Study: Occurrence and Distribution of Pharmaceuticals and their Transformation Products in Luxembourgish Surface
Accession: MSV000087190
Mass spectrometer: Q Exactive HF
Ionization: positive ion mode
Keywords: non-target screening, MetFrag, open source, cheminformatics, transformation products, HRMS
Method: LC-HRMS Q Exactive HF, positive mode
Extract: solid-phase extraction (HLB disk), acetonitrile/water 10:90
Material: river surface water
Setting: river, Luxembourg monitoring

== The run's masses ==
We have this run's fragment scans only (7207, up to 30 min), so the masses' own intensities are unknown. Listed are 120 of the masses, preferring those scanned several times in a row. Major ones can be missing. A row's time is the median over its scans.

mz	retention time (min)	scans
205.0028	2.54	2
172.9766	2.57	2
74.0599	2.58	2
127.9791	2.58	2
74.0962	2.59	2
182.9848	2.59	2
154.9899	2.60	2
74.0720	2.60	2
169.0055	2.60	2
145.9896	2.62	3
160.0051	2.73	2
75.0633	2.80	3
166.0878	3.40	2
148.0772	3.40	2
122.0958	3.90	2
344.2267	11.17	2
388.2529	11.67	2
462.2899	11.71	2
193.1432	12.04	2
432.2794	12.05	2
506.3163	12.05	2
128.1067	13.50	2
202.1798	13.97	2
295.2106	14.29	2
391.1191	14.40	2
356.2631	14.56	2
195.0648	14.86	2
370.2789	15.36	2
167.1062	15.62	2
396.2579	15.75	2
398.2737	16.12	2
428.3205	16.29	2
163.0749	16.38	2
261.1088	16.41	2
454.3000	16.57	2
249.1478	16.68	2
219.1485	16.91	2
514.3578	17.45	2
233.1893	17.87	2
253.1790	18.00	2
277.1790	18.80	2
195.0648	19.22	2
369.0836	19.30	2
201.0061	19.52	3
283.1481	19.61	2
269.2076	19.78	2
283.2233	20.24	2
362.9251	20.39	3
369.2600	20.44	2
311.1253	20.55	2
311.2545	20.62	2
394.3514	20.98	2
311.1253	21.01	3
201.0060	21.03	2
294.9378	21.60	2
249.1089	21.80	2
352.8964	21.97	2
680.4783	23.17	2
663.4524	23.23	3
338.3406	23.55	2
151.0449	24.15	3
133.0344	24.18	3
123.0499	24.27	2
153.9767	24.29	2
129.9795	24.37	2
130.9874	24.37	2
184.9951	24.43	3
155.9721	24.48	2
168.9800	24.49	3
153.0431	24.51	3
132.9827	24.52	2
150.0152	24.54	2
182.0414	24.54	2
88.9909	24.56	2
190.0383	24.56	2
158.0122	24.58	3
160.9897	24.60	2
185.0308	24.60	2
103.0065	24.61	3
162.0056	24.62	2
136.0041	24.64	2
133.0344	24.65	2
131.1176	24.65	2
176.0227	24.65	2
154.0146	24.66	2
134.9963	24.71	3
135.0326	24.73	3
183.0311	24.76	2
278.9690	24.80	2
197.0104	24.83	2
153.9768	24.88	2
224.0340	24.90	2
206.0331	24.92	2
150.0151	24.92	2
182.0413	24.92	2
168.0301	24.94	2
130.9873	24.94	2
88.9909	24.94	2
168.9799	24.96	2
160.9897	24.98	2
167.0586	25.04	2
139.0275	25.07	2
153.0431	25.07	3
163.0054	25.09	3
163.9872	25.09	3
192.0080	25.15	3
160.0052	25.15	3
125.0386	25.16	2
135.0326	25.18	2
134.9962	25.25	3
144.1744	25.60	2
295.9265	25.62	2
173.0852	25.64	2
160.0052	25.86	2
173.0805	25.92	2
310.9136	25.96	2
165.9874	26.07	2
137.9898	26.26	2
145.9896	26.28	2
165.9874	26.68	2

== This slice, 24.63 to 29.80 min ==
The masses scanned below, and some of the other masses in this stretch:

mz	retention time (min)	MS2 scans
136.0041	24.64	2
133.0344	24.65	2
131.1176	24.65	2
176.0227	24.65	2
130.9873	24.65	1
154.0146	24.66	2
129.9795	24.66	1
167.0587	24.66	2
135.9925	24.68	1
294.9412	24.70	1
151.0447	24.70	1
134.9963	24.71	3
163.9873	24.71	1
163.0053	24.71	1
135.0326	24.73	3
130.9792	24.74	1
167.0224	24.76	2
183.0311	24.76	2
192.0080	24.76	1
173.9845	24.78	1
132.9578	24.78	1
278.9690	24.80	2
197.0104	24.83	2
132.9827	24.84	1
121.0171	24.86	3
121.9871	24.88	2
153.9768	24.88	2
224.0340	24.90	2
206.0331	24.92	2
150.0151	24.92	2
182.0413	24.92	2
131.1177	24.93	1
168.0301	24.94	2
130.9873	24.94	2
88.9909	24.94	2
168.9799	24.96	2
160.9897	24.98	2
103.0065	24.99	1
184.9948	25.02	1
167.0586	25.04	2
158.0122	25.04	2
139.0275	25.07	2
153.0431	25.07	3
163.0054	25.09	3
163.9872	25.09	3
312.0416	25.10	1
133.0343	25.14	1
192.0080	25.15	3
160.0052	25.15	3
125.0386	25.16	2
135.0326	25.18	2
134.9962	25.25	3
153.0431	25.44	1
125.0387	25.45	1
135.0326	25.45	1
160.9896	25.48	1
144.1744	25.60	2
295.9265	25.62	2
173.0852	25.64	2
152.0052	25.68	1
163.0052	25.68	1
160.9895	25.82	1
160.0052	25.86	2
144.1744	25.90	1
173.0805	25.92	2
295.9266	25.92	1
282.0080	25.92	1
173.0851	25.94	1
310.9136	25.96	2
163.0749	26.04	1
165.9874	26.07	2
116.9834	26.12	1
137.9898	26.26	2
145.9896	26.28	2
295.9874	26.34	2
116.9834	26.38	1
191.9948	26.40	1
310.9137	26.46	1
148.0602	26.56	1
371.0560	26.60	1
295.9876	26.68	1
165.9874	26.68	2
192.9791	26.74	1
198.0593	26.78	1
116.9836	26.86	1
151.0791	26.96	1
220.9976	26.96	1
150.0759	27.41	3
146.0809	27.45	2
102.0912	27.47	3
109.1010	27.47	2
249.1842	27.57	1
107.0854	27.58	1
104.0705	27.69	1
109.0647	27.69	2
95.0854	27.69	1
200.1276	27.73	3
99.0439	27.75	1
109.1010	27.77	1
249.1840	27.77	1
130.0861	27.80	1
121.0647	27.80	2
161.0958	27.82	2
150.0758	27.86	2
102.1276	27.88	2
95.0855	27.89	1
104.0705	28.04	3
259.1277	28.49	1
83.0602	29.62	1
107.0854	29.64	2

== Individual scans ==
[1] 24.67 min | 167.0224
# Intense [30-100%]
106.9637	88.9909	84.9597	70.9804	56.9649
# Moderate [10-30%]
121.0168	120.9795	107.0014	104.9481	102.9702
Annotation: Reads as inorganic or metal-containing ion.

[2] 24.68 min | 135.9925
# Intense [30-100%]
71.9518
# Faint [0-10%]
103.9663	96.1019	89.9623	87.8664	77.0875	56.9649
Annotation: Reads as inorganic or metal-containing ion.

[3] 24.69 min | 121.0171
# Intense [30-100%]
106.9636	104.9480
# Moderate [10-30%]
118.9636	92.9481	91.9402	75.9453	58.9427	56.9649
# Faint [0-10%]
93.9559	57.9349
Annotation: Reads as inorganic or metal-containing ion.

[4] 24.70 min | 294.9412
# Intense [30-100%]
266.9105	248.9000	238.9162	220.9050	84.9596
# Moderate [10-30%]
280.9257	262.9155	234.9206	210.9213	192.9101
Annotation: Reads as salt cluster ion.

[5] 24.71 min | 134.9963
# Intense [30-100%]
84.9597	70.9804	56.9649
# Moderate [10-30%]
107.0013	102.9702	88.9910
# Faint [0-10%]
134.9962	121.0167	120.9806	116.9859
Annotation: Likely calcium adduct ion: CaC2H7O4+.

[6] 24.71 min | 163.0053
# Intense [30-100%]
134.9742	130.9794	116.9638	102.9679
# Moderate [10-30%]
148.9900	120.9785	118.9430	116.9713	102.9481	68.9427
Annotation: Reads as inorganic or metal-containing ion.

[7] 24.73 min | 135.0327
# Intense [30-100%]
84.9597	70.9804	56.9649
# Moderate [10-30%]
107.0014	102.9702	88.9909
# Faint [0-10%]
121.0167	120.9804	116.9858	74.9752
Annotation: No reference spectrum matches. No confident formula. Mass differences fit C2H4 to 107.0014, C2H6O to 88.9909.

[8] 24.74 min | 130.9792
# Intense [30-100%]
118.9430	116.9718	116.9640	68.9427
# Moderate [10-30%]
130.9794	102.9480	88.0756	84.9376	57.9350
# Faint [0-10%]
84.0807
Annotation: Reads as inorganic or metal-containing ion.

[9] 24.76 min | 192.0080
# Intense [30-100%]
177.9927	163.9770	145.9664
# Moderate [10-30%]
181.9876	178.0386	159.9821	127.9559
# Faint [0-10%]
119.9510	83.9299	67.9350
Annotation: Reads as inorganic or metal-containing ion.

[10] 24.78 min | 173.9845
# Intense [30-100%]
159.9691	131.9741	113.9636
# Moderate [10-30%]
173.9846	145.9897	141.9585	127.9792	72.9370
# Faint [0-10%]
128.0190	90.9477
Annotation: Reads as inorganic or metal-containing ion.

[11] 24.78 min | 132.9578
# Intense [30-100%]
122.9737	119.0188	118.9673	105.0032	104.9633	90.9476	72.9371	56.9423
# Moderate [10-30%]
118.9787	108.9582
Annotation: Reads as inorganic or metal-containing ion.

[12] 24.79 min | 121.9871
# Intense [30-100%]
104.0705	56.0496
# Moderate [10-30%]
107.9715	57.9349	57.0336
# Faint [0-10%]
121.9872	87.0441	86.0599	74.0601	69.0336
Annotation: Reads as inorganic or metal-containing ion. This scan alone may not settle the call.

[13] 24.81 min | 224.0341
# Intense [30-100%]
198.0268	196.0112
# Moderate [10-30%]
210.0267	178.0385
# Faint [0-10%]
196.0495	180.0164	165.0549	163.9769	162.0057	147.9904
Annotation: Reads as metal adduct ion.

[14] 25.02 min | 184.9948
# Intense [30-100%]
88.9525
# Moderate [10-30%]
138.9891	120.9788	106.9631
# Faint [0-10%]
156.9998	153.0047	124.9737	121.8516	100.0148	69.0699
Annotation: Reads as inorganic or metal-containing ion.

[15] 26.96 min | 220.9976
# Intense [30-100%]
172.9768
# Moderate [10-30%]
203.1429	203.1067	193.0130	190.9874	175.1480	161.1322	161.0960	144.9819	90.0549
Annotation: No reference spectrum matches. No confident formula. Mass differences fit CH2O to 190.9874.

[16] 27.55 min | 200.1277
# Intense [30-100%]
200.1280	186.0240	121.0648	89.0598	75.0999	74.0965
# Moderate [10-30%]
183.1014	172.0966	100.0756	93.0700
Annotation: The ion is C10H18NO3+.
Peak assignments:
m/z 89.0598 C4H9O2+ (C6H9NO lost)
m/z 93.0700 C7H9+ (C3H9NO3 lost)
m/z 121.0648 C8H9O+
m/z 172.0966 C8H14NO3+ (C2H4 lost)
m/z 183.1014 C10H15O3+ (NH3 lost)
m/z 200.1280 C10H18NO3+ precursor

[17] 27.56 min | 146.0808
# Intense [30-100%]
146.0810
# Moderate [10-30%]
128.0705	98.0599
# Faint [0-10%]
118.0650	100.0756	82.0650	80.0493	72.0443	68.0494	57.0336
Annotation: The ion is C6H12NO3+.
Peak assignments:
m/z 57.0336 C3H5O+ (C3H7NO2 lost)
m/z 68.0494 C4H6N+ (C2H6O3 lost)
m/z 72.0443 C3H6NO+ (C3H6O2 lost)
m/z 80.0493 C5H6N+
m/z 82.0650 C5H8N+ (CH2O2 + H2O lost)
m/z 98.0599 C5H8NO+ (CH4O2 lost)
m/z 100.0756 C5H10NO+ (CH2O2 lost)
m/z 128.0705 C6H10NO2+ (H2O lost)
m/z 146.0810 C6H12NO3+ precursor

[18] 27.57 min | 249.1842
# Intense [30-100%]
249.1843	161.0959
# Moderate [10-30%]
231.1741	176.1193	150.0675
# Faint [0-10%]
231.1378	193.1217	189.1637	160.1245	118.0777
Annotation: Best ion formula, uncertain: C16H25O2+.
Peak assignments:
m/z 150.0675 C9H10O2+•
m/z 161.0959 C11H13O+ (C5H12O lost)
m/z 176.1193 C12H16O+•
m/z 189.1637 C14H21+ (C2H4O2 lost)
m/z 193.1217 C12H17O2+ (C4H8 lost)
m/z 231.1741 C16H23O+ (H2O lost)
m/z 249.1843 C16H25O2+ precursor

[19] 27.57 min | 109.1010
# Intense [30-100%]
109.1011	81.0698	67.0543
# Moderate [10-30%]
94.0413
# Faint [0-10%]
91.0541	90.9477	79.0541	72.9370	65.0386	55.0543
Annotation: The ion is C8H13+.
Peak assignments:
m/z 55.0543 C4H7+ (C4H6 lost)
m/z 65.0386 C5H5+ (C3H8 lost)
m/z 67.0543 C5H7+ (C3H6 lost)
m/z 79.0541 C6H7+ (C2H6 lost)
m/z 81.0698 C6H9+ (C2H4 lost)
m/z 109.1011 C8H13+ precursor

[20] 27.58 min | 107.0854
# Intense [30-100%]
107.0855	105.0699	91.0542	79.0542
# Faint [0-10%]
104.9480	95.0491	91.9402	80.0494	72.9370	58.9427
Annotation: The ion is C8H11+.
Peak assignments:
m/z 79.0542 C6H7+ (C2H4 lost)
m/z 91.0542 C7H7+ (CH4 lost)
m/z 107.0855 C8H11+ precursor

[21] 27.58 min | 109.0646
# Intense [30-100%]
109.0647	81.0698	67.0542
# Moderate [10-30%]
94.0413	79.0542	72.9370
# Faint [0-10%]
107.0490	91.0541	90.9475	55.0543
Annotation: The ion is C7H9O+.
Peak assignments:
m/z 55.0543 C4H7+ (C3H2O lost)
m/z 67.0542 C5H7+ (C2H2O lost)
m/z 79.0542 C6H7+ (CH2O lost)
m/z 81.0698 C6H9+ (CO lost)
m/z 91.0541 C7H7+ (H2O lost)
m/z 94.0413 C6H6O+•
m/z 109.0647 C7H9O+ precursor

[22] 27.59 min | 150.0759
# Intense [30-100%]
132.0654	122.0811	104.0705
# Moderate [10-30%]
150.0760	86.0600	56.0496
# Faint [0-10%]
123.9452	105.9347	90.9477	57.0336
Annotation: Ion C5H12NO4+, likely [M+H]+ of C5H11NO4; structure open.
Structure candidates for C5H11NO4 [M+H]+, most likely first:
N-[1,3-dihydroxy-2-(hydroxymethyl)propan-2-yl]formamide, O=CNC(CO)(CO)CO, p=17%
N-(2,3,4-trihydroxybutyl)formamide, O=CNCC(O)C(O)CO, p=6%
something else, p=77%
Peak assignments:
m/z 56.0496 C3H6N+ (C2H6O4 lost)
m/z 57.0336 C3H5O+ (C2H7NO3 lost)
m/z 86.0600 C4H8NO+ (CH2O2 + H2O lost)
m/z 104.0705 C4H10NO2+ (CH2O2 lost)
m/z 122.0811 C4H12NO3+ (CO lost)
m/z 132.0654 C5H10NO3+ (H2O lost)
m/z 150.0760 C5H12NO4+ precursor

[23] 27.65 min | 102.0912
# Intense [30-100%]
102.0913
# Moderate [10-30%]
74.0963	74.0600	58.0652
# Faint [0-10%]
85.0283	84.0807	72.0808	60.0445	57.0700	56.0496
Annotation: The ion is C5H12NO+.
Peak assignments:
m/z 56.0496 C3H6N+ (C2H6O lost)
m/z 57.0700 C4H9+ (CH3NO lost)
m/z 58.0652 C3H8N+ (C2H4O lost)
m/z 60.0445 C2H6NO+ (C3H6 lost)
m/z 72.0808 C4H10N+ (CH2O lost)
m/z 74.0600 C3H8NO+ (C2H4 lost)
m/z 74.0963 C4H12N+ (CO lost)
m/z 84.0807 C5H10N+ (H2O lost)
m/z 102.0913 C5H12NO+ precursor

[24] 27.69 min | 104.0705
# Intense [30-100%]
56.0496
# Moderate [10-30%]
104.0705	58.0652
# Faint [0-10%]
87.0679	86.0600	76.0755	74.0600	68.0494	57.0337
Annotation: The ion is C4H10NO2+.
Peak assignments:
m/z 56.0496 C3H6N+ (CH4O2 lost)
m/z 57.0337 C3H5O+ (CH5NO lost)
m/z 58.0652 C3H8N+ (CH2O2 lost)
m/z 74.0600 C3H8NO+ (CH2O lost)
m/z 86.0600 C4H8NO+ (H2O lost)
m/z 104.0705 C4H10NO2+ precursor

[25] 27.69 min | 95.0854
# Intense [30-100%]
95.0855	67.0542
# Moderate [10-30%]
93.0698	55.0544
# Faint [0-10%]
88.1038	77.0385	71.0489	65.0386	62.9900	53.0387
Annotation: The ion is C7H11+.
Peak assignments:
m/z 53.0387 C4H5+ (C3H6 lost)
m/z 55.0544 C4H7+ (C3H4 lost)
m/z 65.0386 C5H5+ (C2H6 lost)
m/z 67.0542 C5H7+ (C2H4 lost)
m/z 95.0855 C7H11+ precursor

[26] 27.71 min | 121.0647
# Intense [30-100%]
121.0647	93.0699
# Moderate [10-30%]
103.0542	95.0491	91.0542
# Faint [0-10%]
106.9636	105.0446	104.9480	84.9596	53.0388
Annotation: The ion is C8H9O+.
Peak assignments:
m/z 53.0388 C4H5+ (C4H4O lost)
m/z 91.0542 C7H7+ (CH2O lost)
m/z 93.0699 C7H9+ (CO lost)
m/z 95.0491 C6H7O+ (C2H2 lost)
m/z 103.0542 C8H7+ (H2O lost)
m/z 121.0647 C8H9O+ precursor

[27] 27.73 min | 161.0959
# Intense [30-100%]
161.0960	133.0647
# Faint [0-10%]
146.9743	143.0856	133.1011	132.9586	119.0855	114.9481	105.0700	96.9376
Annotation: The ion is C11H13O+.
Peak assignments:
m/z 105.0700 C8H9+ (C3H4O lost)
m/z 119.0855 C9H11+ (C2H2O lost)
m/z 133.0647 C9H9O+ (C2H4 lost)
m/z 133.1011 C10H13+ (CO lost)
m/z 143.0856 C11H11+ (H2O lost)
m/z 161.0960 C11H13O+ precursor

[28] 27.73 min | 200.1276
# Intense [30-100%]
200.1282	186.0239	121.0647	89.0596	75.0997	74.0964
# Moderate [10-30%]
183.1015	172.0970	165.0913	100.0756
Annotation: The ion is C10H18NO3+.
Peak assignments:
m/z 89.0596 C4H9O2+ (C6H9NO lost)
m/z 121.0647 C8H9O+
m/z 165.0913 C10H13O2+ (H2O + NH3 lost)
m/z 172.0970 C8H14NO3+ (C2H4 lost)
m/z 183.1015 C10H15O3+ (NH3 lost)
m/z 200.1282 C10H18NO3+ precursor

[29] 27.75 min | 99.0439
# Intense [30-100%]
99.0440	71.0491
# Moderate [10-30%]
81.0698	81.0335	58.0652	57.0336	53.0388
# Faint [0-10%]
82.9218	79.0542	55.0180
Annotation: The ion is C5H7O2+.
Peak assignments:
m/z 53.0388 C4H5+ (CH2O2 lost)
m/z 57.0336 C3H5O+ (C2H2O lost)
m/z 71.0491 C4H7O+ (CO lost)
m/z 81.0335 C5H5O+ (H2O lost)
m/z 99.0440 C5H7O2+ precursor

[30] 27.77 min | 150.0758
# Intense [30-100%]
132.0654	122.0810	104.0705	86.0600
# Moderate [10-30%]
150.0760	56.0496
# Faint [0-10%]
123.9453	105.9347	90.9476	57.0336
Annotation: Ion C5H12NO4+, likely [M+H]+ of C5H11NO4; structure open.
Structure candidates for C5H11NO4 [M+H]+, most likely first:
N-[1,3-dihydroxy-2-(hydroxymethyl)propan-2-yl]formamide, O=CNC(CO)(CO)CO, p=17%
N-(2,3,4-trihydroxybutyl)formamide, O=CNCC(O)C(O)CO, p=6%
something else, p=77%
Peak assignments:
m/z 56.0496 C3H6N+ (C2H6O4 lost)
m/z 57.0336 C3H5O+ (C2H7NO3 lost)
m/z 86.0600 C4H8NO+ (CH2O2 + H2O lost)
m/z 104.0705 C4H10NO2+ (CH2O2 lost)
m/z 122.0810 C4H12NO3+ (CO lost)
m/z 132.0654 C5H10NO3+ (H2O lost)
m/z 150.0760 C5H12NO4+ precursor

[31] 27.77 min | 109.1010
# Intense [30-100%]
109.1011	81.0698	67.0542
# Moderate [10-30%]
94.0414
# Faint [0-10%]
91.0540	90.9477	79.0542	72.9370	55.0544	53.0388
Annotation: The ion is C8H13+.
Peak assignments:
m/z 53.0388 C4H5+ (C4H8 lost)
m/z 55.0544 C4H7+ (C4H6 lost)
m/z 67.0542 C5H7+ (C3H6 lost)
m/z 79.0542 C6H7+ (C2H6 lost)
m/z 81.0698 C6H9+ (C2H4 lost)
m/z 109.1011 C8H13+ precursor

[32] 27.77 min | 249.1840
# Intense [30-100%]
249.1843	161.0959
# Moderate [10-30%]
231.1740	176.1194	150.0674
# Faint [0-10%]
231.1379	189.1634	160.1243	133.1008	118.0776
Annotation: Best ion formula, uncertain: C16H25O2+.
Peak assignments:
m/z 133.1008 C10H13+ (C6H12O2 lost)
m/z 150.0674 C9H10O2+•
m/z 161.0959 C11H13O+ (C5H12O lost)
m/z 176.1194 C12H16O+•
m/z 189.1634 C14H21+ (C2H4O2 lost)
m/z 231.1740 C16H23O+ (H2O lost)
m/z 249.1843 C16H25O2+ precursor

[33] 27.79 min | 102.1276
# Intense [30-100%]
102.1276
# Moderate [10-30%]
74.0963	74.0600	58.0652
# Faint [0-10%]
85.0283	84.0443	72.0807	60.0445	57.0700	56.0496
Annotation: Ion C6H16N+, likely [M+H]+ of C6H15N; structure open.
Structure candidates for C6H15N [M+H]+, most likely first:
Triethylamine, CCN(CC)CC, p=44%
something else, p=56%
Peak assignments:
m/z 57.0700 C4H9+ (C2H7N lost)
m/z 58.0652 C3H8N+ (C3H8 lost)
m/z 72.0807 C4H10N+ (C2H6 lost)
m/z 74.0963 C4H12N+ (C2H4 lost)
m/z 102.1276 C6H16N+ precursor

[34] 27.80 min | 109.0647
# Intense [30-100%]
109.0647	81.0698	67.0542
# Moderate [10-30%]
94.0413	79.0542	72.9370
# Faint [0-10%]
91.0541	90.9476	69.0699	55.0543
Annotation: The ion is C7H9O+.
Peak assignments:
m/z 55.0543 C4H7+ (C3H2O lost)
m/z 67.0542 C5H7+ (C2H2O lost)
m/z 79.0542 C6H7+ (CH2O lost)
m/z 81.0698 C6H9+ (CO lost)
m/z 91.0541 C7H7+ (H2O lost)
m/z 94.0413 C6H6O+•
m/z 109.0647 C7H9O+ precursor

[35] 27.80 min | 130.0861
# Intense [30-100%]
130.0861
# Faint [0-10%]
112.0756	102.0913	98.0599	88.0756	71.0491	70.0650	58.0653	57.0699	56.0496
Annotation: The ion is C6H12NO2+.
Peak assignments:
m/z 56.0496 C3H6N+ (C3H6O2 lost)
m/z 57.0699 C4H9+ (C2H3NO2 lost)
m/z 58.0653 C3H8N+ (C3H4O2 lost)
m/z 70.0650 C4H8N+ (C2H4O2 lost)
m/z 71.0491 C4H7O+ (C2H5NO lost)
m/z 88.0756 C4H10NO+ (C2H2O lost)
m/z 98.0599 C5H8NO+ (CH4O lost)
m/z 102.0913 C5H12NO+ (CO lost)
m/z 112.0756 C6H10NO+ (H2O lost)
m/z 130.0861 C6H12NO2+ precursor

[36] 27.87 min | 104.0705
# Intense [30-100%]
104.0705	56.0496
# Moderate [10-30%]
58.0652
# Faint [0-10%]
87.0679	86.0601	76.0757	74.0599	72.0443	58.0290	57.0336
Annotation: The ion is C4H10NO2+.
Peak assignments:
m/z 56.0496 C3H6N+ (CH4O2 lost)
m/z 57.0336 C3H5O+ (CH5NO lost)
m/z 58.0652 C3H8N+ (CH2O2 lost)
m/z 74.0599 C3H8NO+ (CH2O lost)
m/z 86.0601 C4H8NO+ (H2O lost)
m/z 104.0705 C4H10NO2+ precursor

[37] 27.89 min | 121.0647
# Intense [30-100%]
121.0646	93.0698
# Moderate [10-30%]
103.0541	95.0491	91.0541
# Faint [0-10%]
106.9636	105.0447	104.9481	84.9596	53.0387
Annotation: The ion is C8H9O+.
Peak assignments:
m/z 53.0387 C4H5+ (C4H4O lost)
m/z 91.0541 C7H7+ (CH2O lost)
m/z 93.0698 C7H9+ (CO lost)
m/z 95.0491 C6H7O+ (C2H2 lost)
m/z 103.0541 C8H7+ (H2O lost)
m/z 121.0646 C8H9O+ precursor

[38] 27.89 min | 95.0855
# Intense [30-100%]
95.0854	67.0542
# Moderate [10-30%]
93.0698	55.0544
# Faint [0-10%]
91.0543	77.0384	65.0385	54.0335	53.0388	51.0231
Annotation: The ion is C7H11+.
Peak assignments:
m/z 53.0388 C4H5+ (C3H6 lost)
m/z 55.0544 C4H7+ (C3H4 lost)
m/z 65.0385 C5H5+ (C2H6 lost)
m/z 67.0542 C5H7+ (C2H4 lost)
m/z 95.0854 C7H11+ precursor

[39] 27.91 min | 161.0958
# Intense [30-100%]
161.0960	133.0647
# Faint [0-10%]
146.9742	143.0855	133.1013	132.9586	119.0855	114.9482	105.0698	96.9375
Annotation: The ion is C11H13O+.
Peak assignments:
m/z 105.0698 C8H9+ (C3H4O lost)
m/z 119.0855 C9H11+ (C2H2O lost)
m/z 133.0647 C9H9O+ (C2H4 lost)
m/z 133.1013 C10H13+ (CO lost)
m/z 161.0960 C11H13O+ precursor

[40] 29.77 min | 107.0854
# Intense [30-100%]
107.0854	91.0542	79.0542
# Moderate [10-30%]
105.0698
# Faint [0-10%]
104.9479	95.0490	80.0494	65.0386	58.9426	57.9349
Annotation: Best ion formula, uncertain: C8H11+. Possibly formed in the source.
Peak assignments:
m/z 65.0386 C5H5+ (C3H6 lost)
m/z 79.0542 C6H7+ (C2H4 lost)
m/z 91.0542 C7H7+ (CH4 lost)
m/z 107.0854 C8H11+ precursor

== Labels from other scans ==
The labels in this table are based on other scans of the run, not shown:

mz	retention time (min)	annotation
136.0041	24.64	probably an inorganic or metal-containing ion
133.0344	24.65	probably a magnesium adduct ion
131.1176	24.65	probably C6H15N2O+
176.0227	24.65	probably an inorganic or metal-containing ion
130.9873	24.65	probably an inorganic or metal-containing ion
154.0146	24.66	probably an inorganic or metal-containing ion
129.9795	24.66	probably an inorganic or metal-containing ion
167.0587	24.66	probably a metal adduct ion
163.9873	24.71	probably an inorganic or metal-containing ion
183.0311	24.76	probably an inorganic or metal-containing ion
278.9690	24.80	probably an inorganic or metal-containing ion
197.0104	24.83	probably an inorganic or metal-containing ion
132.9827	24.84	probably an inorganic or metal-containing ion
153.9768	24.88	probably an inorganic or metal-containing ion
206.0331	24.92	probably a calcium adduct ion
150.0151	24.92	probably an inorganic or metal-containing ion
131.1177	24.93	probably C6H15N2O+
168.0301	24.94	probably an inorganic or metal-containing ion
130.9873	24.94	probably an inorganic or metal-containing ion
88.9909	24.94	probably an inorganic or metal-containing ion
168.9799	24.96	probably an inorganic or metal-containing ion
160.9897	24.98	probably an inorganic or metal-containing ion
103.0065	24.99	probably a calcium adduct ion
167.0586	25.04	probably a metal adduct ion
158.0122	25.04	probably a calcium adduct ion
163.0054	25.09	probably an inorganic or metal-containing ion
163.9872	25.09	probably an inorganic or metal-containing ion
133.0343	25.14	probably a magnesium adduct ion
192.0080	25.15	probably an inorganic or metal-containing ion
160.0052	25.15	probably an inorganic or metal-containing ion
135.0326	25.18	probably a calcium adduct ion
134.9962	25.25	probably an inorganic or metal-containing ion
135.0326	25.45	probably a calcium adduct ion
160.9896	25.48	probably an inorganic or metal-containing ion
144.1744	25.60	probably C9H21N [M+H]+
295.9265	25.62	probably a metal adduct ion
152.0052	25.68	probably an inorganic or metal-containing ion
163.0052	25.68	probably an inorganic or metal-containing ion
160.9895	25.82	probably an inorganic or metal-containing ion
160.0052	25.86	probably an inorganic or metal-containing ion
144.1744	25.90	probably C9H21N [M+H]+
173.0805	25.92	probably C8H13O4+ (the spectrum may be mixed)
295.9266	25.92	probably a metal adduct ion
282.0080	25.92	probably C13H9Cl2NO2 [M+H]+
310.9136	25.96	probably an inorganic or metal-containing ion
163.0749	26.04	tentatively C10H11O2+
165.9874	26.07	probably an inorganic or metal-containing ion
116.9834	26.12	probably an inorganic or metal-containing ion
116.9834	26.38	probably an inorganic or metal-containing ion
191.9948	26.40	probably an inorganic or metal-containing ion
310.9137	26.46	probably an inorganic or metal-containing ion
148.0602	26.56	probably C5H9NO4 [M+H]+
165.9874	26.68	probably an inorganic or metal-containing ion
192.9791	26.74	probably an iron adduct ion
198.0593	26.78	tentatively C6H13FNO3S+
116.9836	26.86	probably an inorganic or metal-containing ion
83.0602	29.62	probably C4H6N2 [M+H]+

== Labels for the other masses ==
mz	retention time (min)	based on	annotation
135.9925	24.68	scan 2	probably an inorganic or metal-containing ion
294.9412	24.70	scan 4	probably a salt cluster ion
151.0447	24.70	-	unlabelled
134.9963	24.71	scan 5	probably a calcium adduct ion
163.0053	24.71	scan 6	probably an inorganic or metal-containing ion
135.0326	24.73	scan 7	unlabelled
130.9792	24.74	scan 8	probably an inorganic or metal-containing ion
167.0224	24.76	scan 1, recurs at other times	probably an inorganic or metal-containing ion (perhaps background, or a peak's tail)
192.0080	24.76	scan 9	probably an inorganic or metal-containing ion
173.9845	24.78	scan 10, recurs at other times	probably an inorganic or metal-containing ion (perhaps background, or a peak's tail)
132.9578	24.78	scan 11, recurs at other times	probably an inorganic or metal-containing ion (perhaps background, or a peak's tail)
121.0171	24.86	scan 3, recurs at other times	probably an inorganic or metal-containing ion (perhaps background, or a peak's tail)
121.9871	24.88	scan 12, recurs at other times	probably an inorganic or metal-containing ion (perhaps background, or a peak's tail)
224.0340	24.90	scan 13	probably a metal adduct ion
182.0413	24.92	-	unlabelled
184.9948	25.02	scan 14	probably an inorganic or metal-containing ion
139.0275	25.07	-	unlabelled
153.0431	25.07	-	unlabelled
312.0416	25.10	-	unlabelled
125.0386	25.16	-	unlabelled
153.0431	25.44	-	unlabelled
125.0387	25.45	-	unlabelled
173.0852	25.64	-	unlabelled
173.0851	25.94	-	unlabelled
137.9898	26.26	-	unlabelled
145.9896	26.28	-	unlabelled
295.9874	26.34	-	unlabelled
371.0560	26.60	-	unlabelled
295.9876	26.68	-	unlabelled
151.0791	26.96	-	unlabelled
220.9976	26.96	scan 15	unlabelled
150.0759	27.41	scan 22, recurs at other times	probably C5H11NO4 [M+H]+ (perhaps background, or a peak's tail)
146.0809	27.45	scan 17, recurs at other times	C6H12NO3+ (perhaps background, or a peak's tail)
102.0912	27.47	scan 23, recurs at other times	C5H12NO+ (perhaps background, or a peak's tail)
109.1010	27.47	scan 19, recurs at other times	C8H13+ (perhaps background, or a peak's tail)
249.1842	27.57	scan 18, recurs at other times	tentatively C16H25O2+ (perhaps background, or a peak's tail)
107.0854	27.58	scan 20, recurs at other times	C8H11+ (perhaps background, or a peak's tail)
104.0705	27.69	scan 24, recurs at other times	C4H10NO2+ (perhaps background, or a peak's tail)
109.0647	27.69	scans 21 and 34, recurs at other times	C7H9O+ (perhaps background, or a peak's tail)
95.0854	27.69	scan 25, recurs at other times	C7H11+ (perhaps background, or a peak's tail)
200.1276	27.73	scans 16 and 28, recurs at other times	C10H18NO3+ (perhaps background, or a peak's tail)
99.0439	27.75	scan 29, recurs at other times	C5H7O2+ (perhaps background, or a peak's tail)
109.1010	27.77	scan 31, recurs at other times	C8H13+ (perhaps background, or a peak's tail)
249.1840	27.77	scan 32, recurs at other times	tentatively C16H25O2+ (perhaps background, or a peak's tail)
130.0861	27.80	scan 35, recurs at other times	C6H12NO2+ (perhaps background, or a peak's tail)
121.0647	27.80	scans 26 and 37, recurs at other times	C8H9O+ (perhaps background, or a peak's tail)
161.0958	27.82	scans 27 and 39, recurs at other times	C11H13O+ (perhaps background, or a peak's tail)
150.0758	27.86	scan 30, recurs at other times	probably C5H11NO4 [M+H]+ (perhaps background, or a peak's tail)
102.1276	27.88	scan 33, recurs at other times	probably C6H15N [M+H]+ (perhaps background, or a peak's tail)
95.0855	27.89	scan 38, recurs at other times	C7H11+ (perhaps background, or a peak's tail)
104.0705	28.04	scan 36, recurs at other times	C4H10NO2+ (perhaps background, or a peak's tail)
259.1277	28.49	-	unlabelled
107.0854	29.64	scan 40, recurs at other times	tentatively C8H11+ (perhaps background, or a peak's tail)